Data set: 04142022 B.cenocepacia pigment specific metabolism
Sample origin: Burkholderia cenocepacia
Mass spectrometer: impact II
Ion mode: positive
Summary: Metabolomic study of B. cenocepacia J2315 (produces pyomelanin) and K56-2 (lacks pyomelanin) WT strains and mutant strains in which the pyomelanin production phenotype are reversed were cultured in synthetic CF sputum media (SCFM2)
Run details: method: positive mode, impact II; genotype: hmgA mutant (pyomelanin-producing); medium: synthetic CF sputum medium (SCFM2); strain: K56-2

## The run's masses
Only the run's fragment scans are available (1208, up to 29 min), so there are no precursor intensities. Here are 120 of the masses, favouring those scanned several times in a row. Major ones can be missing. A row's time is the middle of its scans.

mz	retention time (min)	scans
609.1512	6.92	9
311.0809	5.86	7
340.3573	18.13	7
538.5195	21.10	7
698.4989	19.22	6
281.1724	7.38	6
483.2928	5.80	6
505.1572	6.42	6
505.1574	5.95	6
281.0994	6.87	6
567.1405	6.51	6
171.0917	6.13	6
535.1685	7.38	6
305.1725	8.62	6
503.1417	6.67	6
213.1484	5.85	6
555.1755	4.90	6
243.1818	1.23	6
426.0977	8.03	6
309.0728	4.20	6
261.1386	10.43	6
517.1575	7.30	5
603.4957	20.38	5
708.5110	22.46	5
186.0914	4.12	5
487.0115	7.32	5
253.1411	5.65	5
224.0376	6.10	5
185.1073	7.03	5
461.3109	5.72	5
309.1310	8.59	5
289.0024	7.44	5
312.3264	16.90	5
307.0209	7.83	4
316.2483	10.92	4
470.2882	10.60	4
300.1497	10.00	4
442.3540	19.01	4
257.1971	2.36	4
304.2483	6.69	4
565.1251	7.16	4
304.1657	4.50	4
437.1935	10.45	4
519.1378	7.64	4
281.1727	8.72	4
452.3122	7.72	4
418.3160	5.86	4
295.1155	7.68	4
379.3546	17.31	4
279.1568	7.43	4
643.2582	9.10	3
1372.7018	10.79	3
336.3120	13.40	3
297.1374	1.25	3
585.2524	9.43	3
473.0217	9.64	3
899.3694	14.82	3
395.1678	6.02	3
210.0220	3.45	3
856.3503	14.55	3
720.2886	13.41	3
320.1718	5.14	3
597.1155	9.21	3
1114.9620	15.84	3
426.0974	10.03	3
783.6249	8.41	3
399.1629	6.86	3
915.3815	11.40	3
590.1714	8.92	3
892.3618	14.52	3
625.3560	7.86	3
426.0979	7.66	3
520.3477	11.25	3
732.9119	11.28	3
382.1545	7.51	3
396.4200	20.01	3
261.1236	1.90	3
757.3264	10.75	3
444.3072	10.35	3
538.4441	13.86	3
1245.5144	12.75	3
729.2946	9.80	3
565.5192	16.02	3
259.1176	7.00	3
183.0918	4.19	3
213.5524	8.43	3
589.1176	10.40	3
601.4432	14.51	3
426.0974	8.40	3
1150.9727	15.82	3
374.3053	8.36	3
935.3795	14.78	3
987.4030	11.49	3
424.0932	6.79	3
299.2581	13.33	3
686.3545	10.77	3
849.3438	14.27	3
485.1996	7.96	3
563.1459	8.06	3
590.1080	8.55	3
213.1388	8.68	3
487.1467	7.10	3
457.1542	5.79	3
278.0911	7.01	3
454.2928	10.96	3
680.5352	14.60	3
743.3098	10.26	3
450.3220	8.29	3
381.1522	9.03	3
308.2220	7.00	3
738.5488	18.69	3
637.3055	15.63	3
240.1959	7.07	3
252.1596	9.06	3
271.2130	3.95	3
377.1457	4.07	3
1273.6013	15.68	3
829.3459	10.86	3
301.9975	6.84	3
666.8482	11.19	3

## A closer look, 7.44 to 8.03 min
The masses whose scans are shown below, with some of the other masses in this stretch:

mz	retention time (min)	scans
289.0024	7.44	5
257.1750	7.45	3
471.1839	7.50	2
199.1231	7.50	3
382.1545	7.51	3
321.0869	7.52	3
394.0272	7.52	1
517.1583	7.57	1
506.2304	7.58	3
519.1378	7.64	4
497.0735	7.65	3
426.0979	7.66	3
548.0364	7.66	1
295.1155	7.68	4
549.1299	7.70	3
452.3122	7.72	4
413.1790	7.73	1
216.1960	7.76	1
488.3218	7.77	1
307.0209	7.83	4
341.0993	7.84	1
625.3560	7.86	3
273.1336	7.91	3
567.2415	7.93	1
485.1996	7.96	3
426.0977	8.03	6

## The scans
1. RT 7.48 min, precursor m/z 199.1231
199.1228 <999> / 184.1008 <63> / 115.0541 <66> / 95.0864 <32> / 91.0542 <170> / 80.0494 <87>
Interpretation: Likely formula C13H14N2 ([M+H]+, ion C13H15N2+).
Assigned peaks:
80.0494 C5H6N+
91.0542 C7H7+
95.0864 C7H11+
115.0541 C9H7+ loss of C4H8N2
199.1228 precursor
Structure candidates for C13H14N2 [M+H]+, most likely first:
N'-Benzyl-N'-methyl-2-aminopyridine, CN(Cc1ccccc1)c1ccccn1, p=0.22
N'-benzyl-1-cyclopenta-1,2,4-trien-1-ylmethanediamine, NC(NCc1ccccc1)C1=C=CC=C1, p=0.12
5-benzyl-1,2,3,6-tetrahydropyridine-4-carbonitrile, N#CC1=C(Cc2ccccc2)CNCC1, p=0.04
something else, p=0.62

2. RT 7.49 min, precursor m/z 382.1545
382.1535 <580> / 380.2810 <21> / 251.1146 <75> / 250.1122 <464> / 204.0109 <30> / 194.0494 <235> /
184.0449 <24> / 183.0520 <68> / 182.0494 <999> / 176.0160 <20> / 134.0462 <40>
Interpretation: [M+H]+ of C16H23N5O4S, probably CSc1nc(NCC=C(C)C)c2ncn(C3OC(CO)C(O)C3O)c2n1. Class: Purine nucleosides.
Assigned peaks:
134.0462 C5H4N5+
182.0494 C6H8N5S+
194.0494 C7H8N5S+
250.1122 C11H16N5S+ (piece *n1cnc2c(NCC=C(C)C)nc(SC)nc21)
382.1535 precursor
Structure candidates for C16H23N5O4S [M+H]+, most likely first:
CSc1nc(NCC=C(C)C)c2ncn(C3OC(CO)C(O)C3O)c2n1, p=0.77
something else, p=0.23

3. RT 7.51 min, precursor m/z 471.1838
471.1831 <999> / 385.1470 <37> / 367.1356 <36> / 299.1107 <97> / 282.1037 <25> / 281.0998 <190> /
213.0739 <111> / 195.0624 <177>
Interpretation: [M+Na]+ of C20H32O11, probably CC(O)CC(=O)OC(C)CC(=O)OC(C)CC(=O)OC(C)CC(=O)OC(C)CC(=O)O. Class: Carboxylic acids and derivatives.
Assigned peaks:
195.0624 C8H12NaO4+
213.0739 C8H14NaO5+
281.0998 C12H18NaO6+
299.1107 C12H20NaO7+
367.1356 C16H24NaO8+
385.1470 C16H26NaO9+ loss of C4H6O2
471.1831 precursor
Structure candidates for C20H32O11 [M+Na]+, most likely first:
CC(O)CC(=O)OC(C)CC(=O)OC(C)CC(=O)OC(C)CC(=O)OC(C)CC(=O)O, p=0.78
something else, p=0.22

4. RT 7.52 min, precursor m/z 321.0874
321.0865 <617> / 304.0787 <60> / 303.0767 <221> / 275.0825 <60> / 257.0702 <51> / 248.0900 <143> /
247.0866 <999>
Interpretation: Likely formula C18H12N2O4 ([M+H]+, ion C18H13N2O4+).
Assigned peaks:
247.0866 C16H11N2O+ loss of C2H2O3
257.0702 C17H9N2O+ loss of CH2O2 + H2O
303.0767 C18H11N2O3+ loss of H2O
321.0865 precursor

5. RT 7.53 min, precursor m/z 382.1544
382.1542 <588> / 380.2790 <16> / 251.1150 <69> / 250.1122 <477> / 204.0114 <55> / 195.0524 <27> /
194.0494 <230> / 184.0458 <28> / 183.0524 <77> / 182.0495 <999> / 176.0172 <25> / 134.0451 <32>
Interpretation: [M+H]+ of C16H23N5O4S, probably CSc1nc(NCC=C(C)C)c2ncn(C3OC(CO)C(O)C3O)c2n1. Class: Purine nucleosides.
Assigned peaks:
182.0495 C6H8N5S+
194.0494 C7H8N5S+
204.0114 C10H6NO2S+
250.1122 C11H16N5S+ (piece *n1cnc2c(NCC=C(C)C)nc(SC)nc21)
382.1542 precursor
Structure candidates for C16H23N5O4S [M+H]+, most likely first:
CSc1nc(NCC=C(C)C)c2ncn(C3OC(CO)C(O)C3O)c2n1, p=0.74
something else, p=0.26

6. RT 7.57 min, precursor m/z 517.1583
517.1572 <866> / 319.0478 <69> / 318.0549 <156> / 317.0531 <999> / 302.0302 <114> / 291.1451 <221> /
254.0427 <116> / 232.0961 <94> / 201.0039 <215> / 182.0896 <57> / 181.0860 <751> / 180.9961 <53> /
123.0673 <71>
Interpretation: Ion formula probably C24H29N4O5S2+.
Assigned peaks:
123.0673 C5H7N4+
180.9961 C8H5O3S+
181.0860 C10H13O3+
201.0039 C8H9O2S2+
232.0961 C13H14NO3+
302.0302 C15H12NO2S2+
317.0531 C14H13N4OS2+
517.1572 precursor

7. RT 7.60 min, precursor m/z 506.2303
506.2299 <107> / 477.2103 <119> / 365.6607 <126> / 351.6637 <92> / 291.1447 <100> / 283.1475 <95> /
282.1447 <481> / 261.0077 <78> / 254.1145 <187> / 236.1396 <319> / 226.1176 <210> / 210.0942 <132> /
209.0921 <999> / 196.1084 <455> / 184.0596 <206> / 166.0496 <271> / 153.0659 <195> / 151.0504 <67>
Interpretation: Low-mass fragments fit 153.0659 C7H9N2O2+.

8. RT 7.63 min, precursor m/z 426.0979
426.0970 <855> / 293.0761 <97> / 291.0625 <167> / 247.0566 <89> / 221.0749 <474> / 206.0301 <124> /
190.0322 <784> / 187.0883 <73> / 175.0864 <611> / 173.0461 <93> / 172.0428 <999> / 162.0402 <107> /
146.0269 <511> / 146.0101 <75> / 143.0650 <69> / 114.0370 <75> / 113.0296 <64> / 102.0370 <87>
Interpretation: Likely formula C18H23N3O3S3 ([M+H]+, ion C18H24N3O3S3+).
Assigned peaks:
102.0370 C4H8NS+
114.0370 C5H8NS+
146.0101 C5H8NS2+
146.0269 C5H8NO2S+
162.0402 C6H12NS2+
172.0428 C7H10NO2S+
175.0864 C10H11N2O+
190.0322 C10H8NOS+
206.0301 C7H12NO2S2+
221.0749 C11H13N2OS+
291.0625 C14H15N2OS2+
426.0970 precursor
Structure candidates for C18H23N3O3S3 [M+H]+, most likely first:
CN1C(C(=O)O)CSC1C1CSC(C2CSC(c3ccccc3O)=N2)N1C (in silico), p=0.15
something else, p=0.85

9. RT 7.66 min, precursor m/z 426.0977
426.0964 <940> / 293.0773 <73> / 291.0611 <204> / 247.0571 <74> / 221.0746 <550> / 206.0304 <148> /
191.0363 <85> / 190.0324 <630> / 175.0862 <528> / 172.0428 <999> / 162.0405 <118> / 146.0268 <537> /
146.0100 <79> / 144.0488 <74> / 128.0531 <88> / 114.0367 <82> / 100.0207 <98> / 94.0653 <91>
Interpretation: Likely formula C18H23N3O3S3 ([M+H]+, ion C18H24N3O3S3+).
Assigned peaks:
94.0653 C6H8N+
100.0207 C4H6NS+
114.0367 C5H8NS+
128.0531 C6H10NS+
146.0100 C5H8NS2+
146.0268 C5H8NO2S+
162.0405 C6H12NS2+
172.0428 C7H10NO2S+
175.0862 C10H11N2O+
190.0324 C10H8NOS+
206.0304 C7H12NO2S2+
221.0746 C11H13N2OS+
291.0611 C14H15N2OS2+
293.0773 C14H17N2OS2+
426.0964 precursor
Structure candidates for C18H23N3O3S3 [M+H]+, most likely first:
CN1C(C(=O)O)CSC1C1CSC(C2CSC(c3ccccc3O)=N2)N1C (in silico), p=0.15
something else, p=0.85

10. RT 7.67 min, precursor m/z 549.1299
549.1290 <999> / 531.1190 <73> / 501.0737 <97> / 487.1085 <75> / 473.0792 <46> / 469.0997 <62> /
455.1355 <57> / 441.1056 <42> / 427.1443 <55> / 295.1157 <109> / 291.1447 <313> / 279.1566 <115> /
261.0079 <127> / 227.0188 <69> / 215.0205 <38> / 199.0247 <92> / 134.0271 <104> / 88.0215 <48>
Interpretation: Precursor loses H2O to 531.1190.

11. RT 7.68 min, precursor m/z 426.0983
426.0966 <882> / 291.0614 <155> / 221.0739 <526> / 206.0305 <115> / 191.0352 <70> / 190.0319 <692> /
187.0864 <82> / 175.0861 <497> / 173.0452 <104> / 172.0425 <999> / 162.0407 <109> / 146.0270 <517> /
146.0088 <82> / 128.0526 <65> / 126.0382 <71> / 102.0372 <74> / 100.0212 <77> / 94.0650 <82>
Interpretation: Likely formula C18H23N3O3S3 ([M+H]+, ion C18H24N3O3S3+).
Assigned peaks:
94.0650 C6H8N+
100.0212 C4H6NS+
102.0372 C4H8NS+
128.0526 C6H10NS+
146.0088 C5H8NS2+
146.0270 C5H8NO2S+
162.0407 C6H12NS2+
172.0425 C7H10NO2S+
175.0861 C10H11N2O+
187.0864 C11H11N2O+
190.0319 C10H8NOS+
206.0305 C7H12NO2S2+
221.0739 C11H13N2OS+
291.0614 C14H15N2OS2+
426.0966 precursor
Structure candidates for C18H23N3O3S3 [M+H]+, most likely first:
CN1C(C(=O)O)CSC1C1CSC(C2CSC(c3ccccc3O)=N2)N1C (in silico), p=0.15
something else, p=0.85

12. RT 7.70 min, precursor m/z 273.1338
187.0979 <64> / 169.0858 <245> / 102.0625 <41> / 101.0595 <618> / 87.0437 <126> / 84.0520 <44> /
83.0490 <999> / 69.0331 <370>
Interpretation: Likely formula C13H20O6 ([M+H]+, ion C13H21O6+).
Assigned peaks:
69.0331 C4H5O+
83.0490 C5H7O+
87.0437 C4H7O2+
101.0595 C5H9O2+
169.0858 C9H13O3+
Structure candidates for C13H20O6 [M+H]+, most likely first:
CC1CCC(=O)OC(C)CC(=O)OC(C)CC(=O)O1 (in silico), p=0.15
CC1CC(=O)OC(CCCC2OC(=O)CC(C)O2)O1, p=0.11
CCC1CC(=O)OC(C)CC(=O)OC(C)CC(=O)O1, p=0.05
C=C(C)C(=O)OCC(CO)(CO)COC(=O)C(=C)C, p=0.04
something else, p=0.65

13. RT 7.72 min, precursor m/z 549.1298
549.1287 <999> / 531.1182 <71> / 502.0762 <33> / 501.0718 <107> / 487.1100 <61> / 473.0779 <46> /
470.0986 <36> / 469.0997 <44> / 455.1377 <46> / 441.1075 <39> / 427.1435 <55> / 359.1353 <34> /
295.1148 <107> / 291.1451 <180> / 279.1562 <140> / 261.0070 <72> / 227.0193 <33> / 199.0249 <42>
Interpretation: Precursor loses H2O to 531.1182.

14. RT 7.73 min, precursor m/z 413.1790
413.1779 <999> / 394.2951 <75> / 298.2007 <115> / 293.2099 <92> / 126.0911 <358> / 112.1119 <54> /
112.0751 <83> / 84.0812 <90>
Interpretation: Low-mass fragments fit 126.0911 C7H12NO+, 112.1119 C7H14N+, 84.0812 C5H10N+.

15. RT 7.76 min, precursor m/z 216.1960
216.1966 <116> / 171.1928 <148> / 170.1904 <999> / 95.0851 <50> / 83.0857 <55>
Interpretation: Likely formula C12H25NO2 ([M+H]+, ion C12H26NO2+). Class: Carboxylic acids and derivatives.
Assigned peaks:
83.0857 C6H11+
95.0851 C7H11+
170.1904 C11H24N+ loss of CH2O2
216.1966 precursor
Structure candidates for C12H25NO2 [M+H]+, most likely first:
2-(ethylamino)decanoic acid, CCCCCCCCC(NCC)C(=O)O, p=0.07
2-aminododecanoic acid, CCCCCCCCCCC(N)C(=O)O, p=0.04
something else, p=0.89

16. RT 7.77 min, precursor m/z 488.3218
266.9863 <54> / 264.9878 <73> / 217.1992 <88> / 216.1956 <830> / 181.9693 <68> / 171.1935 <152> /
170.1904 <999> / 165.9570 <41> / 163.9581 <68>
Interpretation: Ion formula probably C25H46NO8+.
Assigned peaks:
170.1904 C11H24N+
216.1956 C12H26NO2+

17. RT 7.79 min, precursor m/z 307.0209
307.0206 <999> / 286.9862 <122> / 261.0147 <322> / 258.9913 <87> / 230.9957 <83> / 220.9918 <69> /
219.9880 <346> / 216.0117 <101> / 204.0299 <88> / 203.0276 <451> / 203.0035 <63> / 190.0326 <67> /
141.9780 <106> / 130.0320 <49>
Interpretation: Tentatively O=C(O)C1CSC(c2csc(-c3ccccc3O)n2)=N1 (C13H10N2O3S2, [M+H]+). Class: Carboxylic acids and derivatives.
Assigned peaks:
141.9780 C5H4NS2+
190.0326 C10H8NOS+
203.0276 C10H7N2OS+
216.0117 C11H6NO2S+ loss of C2H5NOS
219.9880 C10H6NOS2+ loss of C3H5NO2
261.0147 C12H9N2OS2+ loss of CH2O2
307.0206 precursor
Structure candidates for C13H10N2O3S2 [M+H]+, most likely first:
O=C(O)C1CSC(c2csc(-c3ccccc3O)n2)=N1, p=0.67
something else, p=0.33

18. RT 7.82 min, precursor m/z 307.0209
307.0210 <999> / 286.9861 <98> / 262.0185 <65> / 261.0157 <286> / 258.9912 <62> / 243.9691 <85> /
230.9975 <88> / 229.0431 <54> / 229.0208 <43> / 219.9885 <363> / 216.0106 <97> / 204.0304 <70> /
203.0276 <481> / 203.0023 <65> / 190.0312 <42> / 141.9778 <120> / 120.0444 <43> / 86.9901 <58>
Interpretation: Tentatively O=C(O)C1CSC(c2csc(-c3ccccc3O)n2)=N1 (C13H10N2O3S2, [M+H]+). Class: Carboxylic acids and derivatives.
Assigned peaks:
86.9901 C3H3OS+
120.0444 C7H6NO+
141.9778 C5H4NS2+
190.0312 C10H8NOS+
203.0276 C10H7N2OS+
216.0106 C11H6NO2S+ loss of C2H5NOS
219.9885 C10H6NOS2+ loss of C3H5NO2
229.0431 C12H9N2OS+ loss of CH2O2S
261.0157 C12H9N2OS2+ loss of CH2O2
307.0210 precursor
Structure candidates for C13H10N2O3S2 [M+H]+, most likely first:
O=C(O)C1CSC(c2csc(-c3ccccc3O)n2)=N1, p=0.68
something else, p=0.32

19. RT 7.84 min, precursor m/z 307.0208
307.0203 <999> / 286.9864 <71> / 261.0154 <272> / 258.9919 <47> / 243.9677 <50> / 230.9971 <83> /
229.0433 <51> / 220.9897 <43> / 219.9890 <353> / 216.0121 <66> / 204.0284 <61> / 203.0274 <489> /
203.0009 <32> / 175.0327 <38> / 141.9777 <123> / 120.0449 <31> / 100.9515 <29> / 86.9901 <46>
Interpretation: Tentatively O=C(O)C1CSC(c2csc(-c3ccccc3O)n2)=N1 (C13H10N2O3S2, [M+H]+). Class: Carboxylic acids and derivatives.
Assigned peaks:
86.9901 C3H3OS+
100.9515 C3HS2+
120.0449 C7H6NO+
141.9777 C5H4NS2+
175.0327 C9H7N2S+
203.0274 C10H7N2OS+
216.0121 C11H6NO2S+ loss of C2H5NOS
219.9890 C10H6NOS2+ loss of C3H5NO2
229.0433 C12H9N2OS+ loss of CH2O2S
261.0154 C12H9N2OS2+ loss of CH2O2
307.0203 precursor
Structure candidates for C13H10N2O3S2 [M+H]+, most likely first:
O=C(O)C1CSC(c2csc(-c3ccccc3O)n2)=N1, p=0.69
something else, p=0.31

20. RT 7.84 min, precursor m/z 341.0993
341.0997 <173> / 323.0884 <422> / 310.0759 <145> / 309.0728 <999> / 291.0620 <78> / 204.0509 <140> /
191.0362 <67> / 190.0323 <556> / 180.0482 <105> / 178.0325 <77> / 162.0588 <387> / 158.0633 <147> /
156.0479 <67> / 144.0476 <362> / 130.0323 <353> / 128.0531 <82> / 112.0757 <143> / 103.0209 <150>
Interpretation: Tentative formulas, best first: C15H21N2O3S2+ 0.33. Precursor loses H2O to 323.0884, CH4O to 309.0728. Low-mass fragments fit 112.0757 C6H10NO+.

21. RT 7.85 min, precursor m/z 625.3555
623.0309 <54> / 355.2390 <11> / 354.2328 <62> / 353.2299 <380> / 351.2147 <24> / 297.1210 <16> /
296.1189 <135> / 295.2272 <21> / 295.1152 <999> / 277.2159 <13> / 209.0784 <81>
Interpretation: Not annotated.

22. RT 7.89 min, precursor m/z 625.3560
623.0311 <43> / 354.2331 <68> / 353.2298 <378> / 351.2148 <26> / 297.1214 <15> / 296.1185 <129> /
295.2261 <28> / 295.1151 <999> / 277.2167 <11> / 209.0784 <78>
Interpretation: No annotation.

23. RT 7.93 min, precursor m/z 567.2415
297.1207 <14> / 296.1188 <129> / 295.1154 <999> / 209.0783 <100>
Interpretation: This mass peaks at the same time as that of scan 12, and together they fit one molecule, C13H20O6, as [M+H]+ there and [2M+Na]+ here. So this ion is probably C26H40NaO12+.
Assigned peaks:
209.0783 C9H14NaO4+
295.1154 C13H20NaO6+

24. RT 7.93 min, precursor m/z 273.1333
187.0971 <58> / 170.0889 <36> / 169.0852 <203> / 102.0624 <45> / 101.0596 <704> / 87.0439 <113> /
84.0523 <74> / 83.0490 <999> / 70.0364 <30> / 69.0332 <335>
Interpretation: Likely formula C13H20O6 ([M+H]+, ion C13H21O6+).
Assigned peaks:
69.0332 C4H5O+
83.0490 C5H7O+
87.0439 C4H7O2+
101.0596 C5H9O2+
169.0852 C9H13O3+
187.0971 C9H15O4+ loss of C4H6O2
Structure candidates for C13H20O6 [M+H]+, most likely first:
CC1CCC(=O)OC(C)CC(=O)OC(C)CC(=O)O1 (in silico), p=0.15
CC1CC(=O)OC(CCCC2OC(=O)CC(C)O2)O1, p=0.11
CCC1CC(=O)OC(C)CC(=O)OC(C)CC(=O)O1, p=0.05
C=C(C)C(=O)OCC(CO)(CO)COC(=O)C(=C)C, p=0.04
something else, p=0.65

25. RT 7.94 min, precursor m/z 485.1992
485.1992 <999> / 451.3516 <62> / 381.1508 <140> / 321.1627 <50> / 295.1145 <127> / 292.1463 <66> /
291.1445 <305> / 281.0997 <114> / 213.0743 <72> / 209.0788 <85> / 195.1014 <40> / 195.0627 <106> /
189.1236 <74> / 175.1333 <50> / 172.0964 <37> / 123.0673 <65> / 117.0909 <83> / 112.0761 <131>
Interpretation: Low-mass fragments fit 172.0964 C8H14NO3+, 117.0909 C6H13O2+, 112.0761 C6H10NO+.

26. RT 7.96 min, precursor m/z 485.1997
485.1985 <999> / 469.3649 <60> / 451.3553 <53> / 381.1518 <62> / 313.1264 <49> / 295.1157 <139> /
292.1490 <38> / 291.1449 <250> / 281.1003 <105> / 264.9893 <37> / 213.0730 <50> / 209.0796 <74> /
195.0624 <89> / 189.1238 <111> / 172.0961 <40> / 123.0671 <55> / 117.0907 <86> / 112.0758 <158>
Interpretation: Low-mass fragments fit 117.0907 C6H13O2+, 112.0758 C6H10NO+.

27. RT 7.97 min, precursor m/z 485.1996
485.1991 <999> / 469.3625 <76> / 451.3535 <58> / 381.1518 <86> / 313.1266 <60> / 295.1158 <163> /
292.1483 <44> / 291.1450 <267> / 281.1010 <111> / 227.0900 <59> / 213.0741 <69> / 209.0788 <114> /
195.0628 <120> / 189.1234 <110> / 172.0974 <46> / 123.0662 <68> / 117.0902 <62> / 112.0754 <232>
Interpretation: Low-mass fragments fit 123.0662 C5H7N4+, 112.0754 C6H10NO+.

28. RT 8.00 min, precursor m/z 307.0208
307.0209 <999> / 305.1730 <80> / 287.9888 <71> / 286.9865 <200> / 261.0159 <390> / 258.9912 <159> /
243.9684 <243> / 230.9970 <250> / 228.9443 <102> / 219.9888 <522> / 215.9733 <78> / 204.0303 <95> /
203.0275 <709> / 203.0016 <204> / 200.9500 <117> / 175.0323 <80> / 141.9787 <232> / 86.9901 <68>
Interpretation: Likely formula C13H10N2O3S2 ([M+H]+, ion C13H11N2O3S2+). Class: Carboxylic acids and derivatives.
Assigned peaks:
86.9901 C3H3OS+
141.9787 C5H4NS2+
175.0323 C9H7N2S+
203.0275 C10H7N2OS+
219.9888 C10H6NOS2+ loss of C3H5NO2
261.0159 C12H9N2OS2+ loss of CH2O2
307.0209 precursor
Structure candidates for C13H10N2O3S2 [M+H]+, most likely first:
O=C(O)C1CSC(c2csc(-c3ccccc3O)n2)=N1, p=0.44
O=C(O)C1CSC(C=Cc2nc3ccc(O)cc3s2)=N1, p=0.05
something else, p=0.51

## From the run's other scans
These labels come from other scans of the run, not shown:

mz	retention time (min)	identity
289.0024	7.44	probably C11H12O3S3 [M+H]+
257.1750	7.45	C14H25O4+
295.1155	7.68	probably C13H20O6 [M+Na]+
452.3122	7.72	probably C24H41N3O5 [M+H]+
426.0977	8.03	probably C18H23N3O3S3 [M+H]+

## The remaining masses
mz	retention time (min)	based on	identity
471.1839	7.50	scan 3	likely CC(O)CC(=O)OC(C)CC(=O)OC(C)CC(=O)OC(C)CC(=O)OC(C)CC(=O)O, C20H32O11 [M+Na]+
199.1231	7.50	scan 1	probably C13H14N2 [M+H]+
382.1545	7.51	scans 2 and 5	likely CSc1nc(NCC=C(C)C)c2ncn(C3OC(CO)C(O)C3O)c2n1, C16H23N5O4S [M+H]+
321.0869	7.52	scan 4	probably C18H12N2O4 [M+H]+
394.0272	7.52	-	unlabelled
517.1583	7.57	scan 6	tentatively C24H29N4O5S2+
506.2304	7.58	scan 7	unlabelled
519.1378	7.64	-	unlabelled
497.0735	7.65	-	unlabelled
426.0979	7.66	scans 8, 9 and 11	probably C18H23N3O3S3 [M+H]+
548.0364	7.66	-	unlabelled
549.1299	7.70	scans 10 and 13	unlabelled
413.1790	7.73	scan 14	unlabelled
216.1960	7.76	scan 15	probably C12H25NO2 [M+H]+
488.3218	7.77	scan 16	tentatively C25H46NO8+
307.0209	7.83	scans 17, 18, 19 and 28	tentatively O=C(O)C1CSC(c2csc(-c3ccccc3O)n2)=N1, C13H10N2O3S2 [M+H]+
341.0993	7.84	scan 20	unlabelled
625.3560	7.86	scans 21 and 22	unlabelled
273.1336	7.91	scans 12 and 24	probably C13H20O6 [M+H]+
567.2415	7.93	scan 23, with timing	probably [2M+Na]+ of the molecule that gives 273.1336 (C13H20O6)
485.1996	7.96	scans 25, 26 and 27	unlabelled

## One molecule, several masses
- At 7.91 min, 2 masses probably come from one molecule, C13H20O6: 273.1336 [M+H]+ and 567.2415 [2M+Na]+.